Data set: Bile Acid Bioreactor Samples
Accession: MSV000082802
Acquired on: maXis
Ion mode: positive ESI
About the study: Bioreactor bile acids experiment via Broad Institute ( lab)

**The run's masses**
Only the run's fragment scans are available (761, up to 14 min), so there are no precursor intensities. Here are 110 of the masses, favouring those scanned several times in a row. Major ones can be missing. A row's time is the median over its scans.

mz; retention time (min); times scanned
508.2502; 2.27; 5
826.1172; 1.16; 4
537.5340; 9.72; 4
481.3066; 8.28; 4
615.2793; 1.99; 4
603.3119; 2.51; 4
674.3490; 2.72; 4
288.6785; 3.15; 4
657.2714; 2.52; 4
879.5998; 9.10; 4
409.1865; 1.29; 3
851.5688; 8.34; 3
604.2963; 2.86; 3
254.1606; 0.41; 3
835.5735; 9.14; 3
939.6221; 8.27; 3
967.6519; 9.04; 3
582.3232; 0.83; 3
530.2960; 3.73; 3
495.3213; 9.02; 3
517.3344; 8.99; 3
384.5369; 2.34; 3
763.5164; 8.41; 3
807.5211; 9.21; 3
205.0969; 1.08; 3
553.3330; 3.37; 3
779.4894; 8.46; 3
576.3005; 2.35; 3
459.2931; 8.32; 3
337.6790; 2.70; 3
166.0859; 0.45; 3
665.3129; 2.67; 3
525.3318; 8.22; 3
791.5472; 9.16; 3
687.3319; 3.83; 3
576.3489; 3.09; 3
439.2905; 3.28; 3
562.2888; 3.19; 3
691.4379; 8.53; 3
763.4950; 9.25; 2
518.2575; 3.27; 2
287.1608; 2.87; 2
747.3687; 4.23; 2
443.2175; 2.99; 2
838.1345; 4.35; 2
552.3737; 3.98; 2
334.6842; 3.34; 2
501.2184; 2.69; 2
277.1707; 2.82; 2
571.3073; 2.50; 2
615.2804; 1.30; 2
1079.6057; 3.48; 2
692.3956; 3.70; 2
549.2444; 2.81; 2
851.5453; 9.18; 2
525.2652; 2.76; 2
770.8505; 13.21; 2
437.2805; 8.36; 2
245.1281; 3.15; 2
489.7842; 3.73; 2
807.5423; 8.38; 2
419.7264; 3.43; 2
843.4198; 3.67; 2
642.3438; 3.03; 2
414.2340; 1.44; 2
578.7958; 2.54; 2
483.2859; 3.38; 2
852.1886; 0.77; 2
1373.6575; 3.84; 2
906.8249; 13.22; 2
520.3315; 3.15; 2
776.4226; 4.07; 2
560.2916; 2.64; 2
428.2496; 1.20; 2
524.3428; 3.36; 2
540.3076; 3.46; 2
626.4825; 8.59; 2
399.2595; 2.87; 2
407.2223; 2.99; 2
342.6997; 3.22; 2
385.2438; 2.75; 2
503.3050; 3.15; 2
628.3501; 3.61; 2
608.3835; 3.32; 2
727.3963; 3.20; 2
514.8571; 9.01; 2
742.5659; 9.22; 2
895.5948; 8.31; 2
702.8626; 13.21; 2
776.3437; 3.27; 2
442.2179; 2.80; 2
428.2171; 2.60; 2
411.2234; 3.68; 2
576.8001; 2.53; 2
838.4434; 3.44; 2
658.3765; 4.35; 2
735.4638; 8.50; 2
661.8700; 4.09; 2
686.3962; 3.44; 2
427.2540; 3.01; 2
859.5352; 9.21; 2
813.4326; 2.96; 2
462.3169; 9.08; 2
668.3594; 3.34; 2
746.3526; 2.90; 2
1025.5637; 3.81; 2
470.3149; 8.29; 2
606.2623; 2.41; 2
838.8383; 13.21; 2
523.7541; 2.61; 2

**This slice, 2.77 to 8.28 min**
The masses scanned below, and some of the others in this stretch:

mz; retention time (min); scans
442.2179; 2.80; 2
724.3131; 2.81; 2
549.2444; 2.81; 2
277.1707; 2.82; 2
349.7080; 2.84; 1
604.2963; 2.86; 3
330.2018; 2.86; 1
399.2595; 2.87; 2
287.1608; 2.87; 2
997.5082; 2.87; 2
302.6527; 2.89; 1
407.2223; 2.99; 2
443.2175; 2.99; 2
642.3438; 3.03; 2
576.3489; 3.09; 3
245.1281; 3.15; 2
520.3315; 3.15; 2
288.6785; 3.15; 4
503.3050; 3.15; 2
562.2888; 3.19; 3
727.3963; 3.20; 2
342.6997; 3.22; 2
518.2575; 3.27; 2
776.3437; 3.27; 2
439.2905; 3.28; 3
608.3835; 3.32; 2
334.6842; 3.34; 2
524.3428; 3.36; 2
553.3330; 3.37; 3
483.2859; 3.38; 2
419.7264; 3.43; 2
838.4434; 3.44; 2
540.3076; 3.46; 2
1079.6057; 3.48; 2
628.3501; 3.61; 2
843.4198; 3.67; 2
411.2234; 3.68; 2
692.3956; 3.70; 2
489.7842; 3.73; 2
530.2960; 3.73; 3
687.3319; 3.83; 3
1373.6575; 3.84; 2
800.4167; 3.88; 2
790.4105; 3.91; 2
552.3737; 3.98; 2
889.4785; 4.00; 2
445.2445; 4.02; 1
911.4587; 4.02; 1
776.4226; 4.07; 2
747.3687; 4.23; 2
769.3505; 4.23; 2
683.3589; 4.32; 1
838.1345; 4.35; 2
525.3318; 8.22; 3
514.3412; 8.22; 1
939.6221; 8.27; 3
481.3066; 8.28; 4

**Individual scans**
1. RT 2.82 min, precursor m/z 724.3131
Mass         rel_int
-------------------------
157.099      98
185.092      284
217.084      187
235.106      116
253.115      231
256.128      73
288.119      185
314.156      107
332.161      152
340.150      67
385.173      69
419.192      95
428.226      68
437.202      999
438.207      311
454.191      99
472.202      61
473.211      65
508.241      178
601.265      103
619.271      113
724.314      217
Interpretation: Ion C31H46N7O13+, likely [M+H]+ of C31H45N7O13; structure open. Estimated probability 0.84. Class: Polypeptides. This scan alone may not settle the call.
Ranked candidates for C31H45N7O13 [M+H]+: CC(NC(=O)C(CCC(=O)O)NC(=O)C(N)CO)C(=O)N1CCCC1C(=O)NC(CO)C(=O)NC(Cc1ccccc1)C(=O)NC(CO)C(=O)O (in silico) (13%); CC(NC(=O)C(CO)NC(=O)C(N)CCC(=O)O)C(=O)N1CCCC1C(=O)NC(CO)C(=O)NC(Cc1ccccc1)C(=O)NC(CO)C(=O)O (in silico) (3%); other (84%)
Peak formulas, by exact mass: 724.314 C31H46N7O13+ precursor; 619.271 C28H39N6O10+; 185.092 C8H13N2O3+; 157.099 C7H13N2O2+

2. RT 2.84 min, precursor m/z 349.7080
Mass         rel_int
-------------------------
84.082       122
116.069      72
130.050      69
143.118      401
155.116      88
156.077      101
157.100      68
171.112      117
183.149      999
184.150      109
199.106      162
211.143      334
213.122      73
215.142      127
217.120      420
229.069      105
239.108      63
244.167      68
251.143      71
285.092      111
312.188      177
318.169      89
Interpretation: Low-mass fragments fit 116.069 C5H10NO2+, 84.082 C5H10N+.

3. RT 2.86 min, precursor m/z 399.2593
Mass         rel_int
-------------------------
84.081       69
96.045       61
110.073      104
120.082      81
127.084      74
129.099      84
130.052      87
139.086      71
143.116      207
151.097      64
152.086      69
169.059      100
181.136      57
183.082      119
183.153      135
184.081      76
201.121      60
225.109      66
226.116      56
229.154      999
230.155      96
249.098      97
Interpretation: Tentative composition C19H35N4O5+. Estimated probability 0.58.
Peak formulas, by exact mass: 229.154 C11H21N2O3+; 201.121 C9H17N2O3+; 183.082 C13H11O+; 169.059 C7H9N2O3+; 143.116 C7H15N2O+; 139.086 C7H11N2O+; 120.082 C8H10N+; 96.045 C5H6NO+; 84.081 C5H10N+

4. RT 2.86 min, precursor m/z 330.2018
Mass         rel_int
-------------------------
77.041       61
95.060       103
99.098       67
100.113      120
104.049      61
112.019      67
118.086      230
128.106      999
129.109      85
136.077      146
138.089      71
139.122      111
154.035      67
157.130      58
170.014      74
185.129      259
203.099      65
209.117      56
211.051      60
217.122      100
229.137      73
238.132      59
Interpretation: Ion C15H28N3O5+, likely [M+H]+ of C15H27N3O5; structure open. This scan alone may not settle the call. Estimated probability 0.71.
Peak formulas, by exact mass: 217.122 C14H17O2+; 209.117 C12H17O3+; 185.129 C9H17N2O2+; 139.122 C8H15N2+; 138.089 C3H12N3O3+; 136.077 C8H10NO+; 128.106 C7H14NO+; 118.086 C5H12NO2+; 104.049 C7H6N+; 100.113 C6H14N+; 95.060 C5H7N2+

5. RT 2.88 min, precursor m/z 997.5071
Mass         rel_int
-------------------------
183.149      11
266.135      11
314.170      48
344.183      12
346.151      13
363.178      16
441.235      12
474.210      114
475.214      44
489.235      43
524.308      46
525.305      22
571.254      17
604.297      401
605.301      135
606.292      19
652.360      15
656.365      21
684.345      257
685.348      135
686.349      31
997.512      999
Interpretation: Tentative composition C46H69N12O13+. Estimated probability 0.58.

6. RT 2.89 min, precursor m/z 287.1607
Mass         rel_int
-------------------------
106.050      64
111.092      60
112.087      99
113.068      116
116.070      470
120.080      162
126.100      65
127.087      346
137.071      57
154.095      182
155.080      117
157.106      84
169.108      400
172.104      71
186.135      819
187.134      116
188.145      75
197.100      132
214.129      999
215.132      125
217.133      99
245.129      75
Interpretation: Low-mass fragments fit 116.070 C5H10NO2+.

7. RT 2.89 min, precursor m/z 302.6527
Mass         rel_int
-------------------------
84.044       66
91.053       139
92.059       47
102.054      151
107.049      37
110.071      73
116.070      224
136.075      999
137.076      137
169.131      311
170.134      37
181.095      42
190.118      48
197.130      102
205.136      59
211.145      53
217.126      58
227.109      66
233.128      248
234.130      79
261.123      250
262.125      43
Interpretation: Low-mass fragments fit 102.054 C4H8NO2+.

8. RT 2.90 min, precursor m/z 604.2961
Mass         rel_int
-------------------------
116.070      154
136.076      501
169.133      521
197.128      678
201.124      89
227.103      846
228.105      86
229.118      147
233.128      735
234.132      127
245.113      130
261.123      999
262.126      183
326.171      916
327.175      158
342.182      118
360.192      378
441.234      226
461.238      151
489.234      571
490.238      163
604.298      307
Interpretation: [M+H]+ of C29H41N5O9; probably beta-casochemotide-1, CC(C)C(NC(=O)C1CCCN1C(=O)C(N)Cc1ccc(O)cc1)C(=O)NC(CCC(=O)O)C(=O)N1CCCC1C(=O)O or a near isomer. Estimated probability 0.74. Class: Polypeptides.
Peak formulas, by exact mass: 604.298 C29H42N5O9+ precursor; 489.234 C24H33N4O7+; 342.182 C19H24N3O3+; 261.123 C14H17N2O3+; 245.113 C10H17N2O5+; 233.128 C13H17N2O2+; 229.118 C10H17N2O4+; 227.103 C10H15N2O4+; 201.124 C9H17N2O3+; 197.128 C10H17N2O2+; 169.133 C9H17N2O+; 136.076 C8H10NO+; 116.070 C5H10NO2+

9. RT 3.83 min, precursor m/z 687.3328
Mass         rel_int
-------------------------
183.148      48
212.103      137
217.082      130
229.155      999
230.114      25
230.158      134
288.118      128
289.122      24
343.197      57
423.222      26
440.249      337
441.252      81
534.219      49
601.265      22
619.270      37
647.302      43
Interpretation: Unknown.

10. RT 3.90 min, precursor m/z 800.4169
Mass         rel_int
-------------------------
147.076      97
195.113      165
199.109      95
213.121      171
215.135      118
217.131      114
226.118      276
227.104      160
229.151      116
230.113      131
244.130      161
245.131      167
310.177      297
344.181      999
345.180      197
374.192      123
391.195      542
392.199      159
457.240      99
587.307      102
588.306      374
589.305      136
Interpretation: Ion C39H58N7O11+, likely [M+H]+ of C39H57N7O11; structure open. Estimated probability 0.86. Class: Carboxylic acids and derivatives. This scan alone may not settle the call.
Peak formulas, by exact mass: 226.118 C10H16N3O3+; 199.109 C9H15N2O3+; 195.113 C10H15N2O2+; 147.076 C5H11N2O3+

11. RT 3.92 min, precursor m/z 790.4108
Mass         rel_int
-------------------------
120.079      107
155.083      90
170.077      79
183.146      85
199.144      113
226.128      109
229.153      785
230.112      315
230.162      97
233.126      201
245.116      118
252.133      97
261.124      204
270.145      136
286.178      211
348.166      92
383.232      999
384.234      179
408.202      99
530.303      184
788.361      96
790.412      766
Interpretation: Tentatively CCC(C)C(NC(=O)C1CCCN1C(=O)CNC(=O)C1CCCN1C(=O)C(Cc1ccccc1)NC(=O)C1CCCN1C(=O)C(N)Cc1ccc(O)cc1)C(=O)O or a related isomer (C41H55N7O9, [M+H]+). Estimated probability 0.68.
Peak formulas, by exact mass: 790.412 C41H56N7O9+ precursor; 261.124 C14H17N2O3+; 230.162 C9H20N5O2+; 229.153 C11H21N2O3+; 199.144 C10H19N2O2+; 155.083 C7H11N2O2+; 120.079 C8H10N+

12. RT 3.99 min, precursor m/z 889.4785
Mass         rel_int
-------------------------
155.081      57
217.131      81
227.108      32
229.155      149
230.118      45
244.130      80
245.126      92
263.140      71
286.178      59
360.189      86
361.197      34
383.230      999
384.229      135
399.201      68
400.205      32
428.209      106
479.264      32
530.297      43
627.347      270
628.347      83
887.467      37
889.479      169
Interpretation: Tentatively CCC(C)C(NC(=O)C1CCCN1C(=O)CNC(=O)C1CCCN1C(=O)C(Cc1ccccc1)NC(=O)C1CCCN1C(=O)C(Cc1ccc(O)cc1)NC(=O)C(N)C(C)C)C(=O)O or a related isomer (C46H64N8O10, [M+H]+). Estimated probability 0.51.
Ranked candidates for C46H64N8O10 [M+H]+: CCC(C)C(NC(=O)C1CCCN1C(=O)CNC(=O)C1CCCN1C(=O)C(Cc1ccccc1)NC(=O)C1CCCN1C(=O)C(Cc1ccc(O)cc1)NC(=O)C(N)C(C)C)C(=O)O (38%); other (62%)
Peak formulas, by exact mass: 889.479 C46H65N8O10+ precursor; 230.118 C14H16NO2+; 155.081 C7H11N2O2+

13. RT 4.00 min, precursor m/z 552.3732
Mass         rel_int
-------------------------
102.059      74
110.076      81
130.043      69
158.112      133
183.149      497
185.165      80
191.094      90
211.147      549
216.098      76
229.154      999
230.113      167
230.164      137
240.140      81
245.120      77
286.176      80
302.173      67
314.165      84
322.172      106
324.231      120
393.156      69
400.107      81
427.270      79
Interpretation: Ion C28H50N5O6+, likely [M+H]+ of C28H49N5O6; structure open. This scan alone may not settle the call. Estimated probability 0.84.
Ranked candidates for C28H49N5O6 [M+H]+: CCC(C)C(N)C(=O)N1CCCC1C(=O)NC(C(=O)N1CCCC1C(=O)NC(C(=O)O)C(C)CC)C(C)CC (in silico) (13%); CC(C)CC(N)C(=O)N1CCCC1C(=O)NC(CC(C)C)C(=O)N1CCCC1C(=O)NC(CC(C)C)C(=O)O (4%); other (83%)
Peak formulas, by exact mass: 324.231 C17H30N3O3+; 322.172 C11H24N5O6+; 286.176 C13H24N3O4+; 240.140 C16H18NO+; 230.164 C14H20N3+; 230.113 C9H16N3O4+; 229.154 C11H21N2O3+; 216.098 C8H14N3O4+; 211.147 C16H19+; 185.165 C10H21N2O+; 183.149 C10H19N2O+

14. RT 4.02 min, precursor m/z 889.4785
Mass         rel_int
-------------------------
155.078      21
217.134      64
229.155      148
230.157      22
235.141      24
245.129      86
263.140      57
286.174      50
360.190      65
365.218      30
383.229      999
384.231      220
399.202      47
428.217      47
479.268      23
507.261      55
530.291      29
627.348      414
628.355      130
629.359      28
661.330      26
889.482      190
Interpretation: Tentatively CCC(C)C(NC(=O)C1CCCN1C(=O)CNC(=O)C1CCCN1C(=O)C(Cc1ccccc1)NC(=O)C1CCCN1C(=O)C(Cc1ccc(O)cc1)NC(=O)C(N)C(C)C)C(=O)O or a related isomer (C46H64N8O10, [M+H]+). Estimated probability 0.51.
Ranked candidates for C46H64N8O10 [M+H]+: CCC(C)C(NC(=O)C1CCCN1C(=O)CNC(=O)C1CCCN1C(=O)C(Cc1ccccc1)NC(=O)C1CCCN1C(=O)C(Cc1ccc(O)cc1)NC(=O)C(N)C(C)C)C(=O)O (38%); other (62%)
Peak formulas, by exact mass: 889.482 C46H65N8O10+ precursor; 229.155 C11H21N2O3+; 217.134 C13H17N2O+

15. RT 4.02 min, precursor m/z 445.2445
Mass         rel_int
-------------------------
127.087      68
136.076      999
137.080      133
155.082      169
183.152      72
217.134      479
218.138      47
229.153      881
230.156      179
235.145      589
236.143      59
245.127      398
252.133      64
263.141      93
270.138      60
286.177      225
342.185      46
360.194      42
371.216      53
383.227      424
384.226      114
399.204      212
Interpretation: Precursor loses C2H6O to 399.204. Formula candidates: C23H33N4O5+, score 0.11.

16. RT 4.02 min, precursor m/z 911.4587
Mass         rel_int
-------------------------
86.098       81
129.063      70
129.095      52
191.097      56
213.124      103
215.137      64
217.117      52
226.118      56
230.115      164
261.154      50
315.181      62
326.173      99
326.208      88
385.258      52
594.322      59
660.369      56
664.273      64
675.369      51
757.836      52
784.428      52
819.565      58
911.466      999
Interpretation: Elutes with scan 12, and together they fit one molecule, C46H64N8O10, as [M+H]+ there and [M+Na]+ here. Tentatively CCC(C)C(NC(=O)C1CCCN1C(=O)CNC(=O)C1CCCN1C(=O)C(Cc1ccccc1)NC(=O)C1CCCN1C(=O)C(Cc1ccc(O)cc1)NC(=O)C(N)C(C)C)C(=O)O or a related isomer (C46H64N8O10, [M+Na]+). Estimated probability 0.50. Class: Carboxylic acids and derivatives. This ion alone may not settle the call.
Peak formulas, by exact mass: 911.466 C46H64N8NaO10+ precursor; 86.098 C5H12N+

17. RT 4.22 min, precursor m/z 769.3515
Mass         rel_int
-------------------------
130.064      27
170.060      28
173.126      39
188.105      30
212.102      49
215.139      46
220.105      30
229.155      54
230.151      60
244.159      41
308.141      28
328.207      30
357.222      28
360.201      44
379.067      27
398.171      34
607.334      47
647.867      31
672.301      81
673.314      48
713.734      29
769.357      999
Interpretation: Ion C39H50N6NaO9+, likely [M+Na]+ of C39H50N6O9; structure open. Estimated probability 0.88. Class: Polypeptides. This ion alone may not settle the call.
Peak formulas, by exact mass: 769.357 C39H50N6NaO9+ precursor; 170.060 C11H8NO+

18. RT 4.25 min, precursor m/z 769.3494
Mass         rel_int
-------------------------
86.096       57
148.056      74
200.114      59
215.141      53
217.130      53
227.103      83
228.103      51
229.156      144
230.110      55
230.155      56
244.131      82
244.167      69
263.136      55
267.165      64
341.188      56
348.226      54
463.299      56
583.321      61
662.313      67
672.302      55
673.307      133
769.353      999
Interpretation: Ion C39H50N6NaO9+, likely [M+Na]+ of C39H50N6O9; structure open. This ion alone may not settle the call. Estimated probability 0.86.
Peak formulas, by exact mass: 769.353 C39H50N6NaO9+ precursor; 230.155 C15H20NO+; 228.103 C14H14NO2+; 86.096 C5H12N+

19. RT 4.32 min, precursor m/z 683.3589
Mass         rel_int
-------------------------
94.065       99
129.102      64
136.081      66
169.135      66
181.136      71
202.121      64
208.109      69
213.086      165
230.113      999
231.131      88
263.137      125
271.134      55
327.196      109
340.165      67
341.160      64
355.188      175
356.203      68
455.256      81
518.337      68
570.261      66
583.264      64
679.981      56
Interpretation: Low-mass fragments fit 169.135 C9H17N2O+.

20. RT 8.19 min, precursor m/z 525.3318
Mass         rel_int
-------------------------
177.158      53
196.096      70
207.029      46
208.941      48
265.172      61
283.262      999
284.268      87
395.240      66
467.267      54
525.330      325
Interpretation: Formula candidates: C31H45N2O5+, score 0.12.

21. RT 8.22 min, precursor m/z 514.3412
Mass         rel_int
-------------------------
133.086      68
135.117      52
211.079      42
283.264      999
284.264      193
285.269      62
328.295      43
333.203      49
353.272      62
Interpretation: Formula candidates: C24H54NO6P2+, score 0.14.

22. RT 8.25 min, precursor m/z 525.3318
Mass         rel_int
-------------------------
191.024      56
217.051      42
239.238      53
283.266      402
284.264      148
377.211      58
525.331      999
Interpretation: Formula candidates: C29H50O6P+, score 0.22.

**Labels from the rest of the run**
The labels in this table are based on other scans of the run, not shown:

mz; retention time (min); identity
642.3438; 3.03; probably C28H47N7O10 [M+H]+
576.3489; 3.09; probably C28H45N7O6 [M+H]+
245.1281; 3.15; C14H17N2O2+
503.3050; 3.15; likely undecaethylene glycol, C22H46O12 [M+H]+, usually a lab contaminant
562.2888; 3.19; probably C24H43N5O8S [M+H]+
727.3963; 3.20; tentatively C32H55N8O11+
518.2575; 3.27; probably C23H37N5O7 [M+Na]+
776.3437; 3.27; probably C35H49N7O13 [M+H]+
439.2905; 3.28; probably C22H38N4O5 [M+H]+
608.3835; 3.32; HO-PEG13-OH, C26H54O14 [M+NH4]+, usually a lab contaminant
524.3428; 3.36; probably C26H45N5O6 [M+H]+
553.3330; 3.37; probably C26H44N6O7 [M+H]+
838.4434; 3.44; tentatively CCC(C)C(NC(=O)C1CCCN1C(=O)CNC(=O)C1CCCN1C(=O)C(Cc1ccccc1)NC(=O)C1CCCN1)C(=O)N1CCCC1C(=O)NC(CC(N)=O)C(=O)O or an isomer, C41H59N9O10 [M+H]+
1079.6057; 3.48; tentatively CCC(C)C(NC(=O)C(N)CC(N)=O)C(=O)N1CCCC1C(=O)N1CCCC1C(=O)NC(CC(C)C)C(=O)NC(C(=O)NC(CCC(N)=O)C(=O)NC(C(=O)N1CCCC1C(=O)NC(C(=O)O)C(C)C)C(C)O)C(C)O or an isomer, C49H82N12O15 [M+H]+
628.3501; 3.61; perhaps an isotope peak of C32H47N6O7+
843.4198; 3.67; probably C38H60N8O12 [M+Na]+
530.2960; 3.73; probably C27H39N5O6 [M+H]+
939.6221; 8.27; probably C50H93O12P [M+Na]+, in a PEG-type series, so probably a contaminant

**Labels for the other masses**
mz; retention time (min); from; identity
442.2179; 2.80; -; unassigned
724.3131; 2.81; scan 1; probably C31H45N7O13 [M+H]+
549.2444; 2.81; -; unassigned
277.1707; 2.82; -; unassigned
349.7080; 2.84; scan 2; unassigned
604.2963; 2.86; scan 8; likely beta-casochemotide-1 or an isomer, C29H41N5O9 [M+H]+
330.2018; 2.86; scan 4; probably C15H27N3O5 [M+H]+
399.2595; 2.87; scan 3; tentatively C19H35N4O5+
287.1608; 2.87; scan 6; unassigned
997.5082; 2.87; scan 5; tentatively C46H69N12O13+
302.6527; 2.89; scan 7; unassigned
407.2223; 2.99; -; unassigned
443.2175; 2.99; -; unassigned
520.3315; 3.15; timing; probably [M+NH4]+ of the molecule that gives 503.3050 (likely undecaethylene glycol), usually a lab contaminant
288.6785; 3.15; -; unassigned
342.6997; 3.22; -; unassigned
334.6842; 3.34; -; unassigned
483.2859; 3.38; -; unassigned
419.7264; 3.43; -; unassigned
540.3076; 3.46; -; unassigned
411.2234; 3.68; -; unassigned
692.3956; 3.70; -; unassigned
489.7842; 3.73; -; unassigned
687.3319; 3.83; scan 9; unassigned
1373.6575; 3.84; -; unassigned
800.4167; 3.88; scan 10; probably C39H57N7O11 [M+H]+
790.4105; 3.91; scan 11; tentatively CCC(C)C(NC(=O)C1CCCN1C(=O)CNC(=O)C1CCCN1C(=O)C(Cc1ccccc1)NC(=O)C1CCCN1C(=O)C(N)Cc1ccc(O)cc1)C(=O)O or an isomer, C41H55N7O9 [M+H]+
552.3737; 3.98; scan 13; probably C28H49N5O6 [M+H]+
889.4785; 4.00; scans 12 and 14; tentatively CCC(C)C(NC(=O)C1CCCN1C(=O)CNC(=O)C1CCCN1C(=O)C(Cc1ccccc1)NC(=O)C1CCCN1C(=O)C(Cc1ccc(O)cc1)NC(=O)C(N)C(C)C)C(=O)O or an isomer, C46H64N8O10 [M+H]+
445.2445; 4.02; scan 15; unassigned
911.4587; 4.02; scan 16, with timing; probably [M+Na]+ of the molecule that gives 889.4785 (C46H64N8O10)
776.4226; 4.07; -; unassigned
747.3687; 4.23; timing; probably [M+H]+ of the molecule that gives 769.3505 (C39H50N6O9)
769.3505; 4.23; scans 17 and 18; probably C39H50N6O9 [M+Na]+
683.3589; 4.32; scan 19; unassigned
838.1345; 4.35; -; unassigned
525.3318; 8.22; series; probably an ethoxylated polymer, one of a series with steps of C2H4O
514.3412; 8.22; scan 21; unassigned
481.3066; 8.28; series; probably an ethoxylated polymer, one of a series with steps of C2H4O

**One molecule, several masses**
- At 3.15 min, 2 masses probably come from one molecule, likely undecaethylene glycol (C22H46O12), usually a lab contaminant: 503.3050 [M+H]+ and 520.3315 [M+NH4]+.
- At 4.00 min, 2 masses probably come from one molecule, tentatively CCC(C)C(NC(=O)C1CCCN1C(=O)CNC(=O)C1CCCN1C(=O)C(Cc1ccccc1)NC(=O)C1CCCN1C(=O)C(Cc1ccc(O)cc1)NC(=O)C(N)C(C)C)C(=O)O or an isomer (C46H64N8O10): 889.4785 [M+H]+ and 911.4587 [M+Na]+.
- At 4.23 min, 2 masses probably come from one molecule, C39H50N6O9: 769.3505 [M+Na]+ and 747.3687 [M+H]+.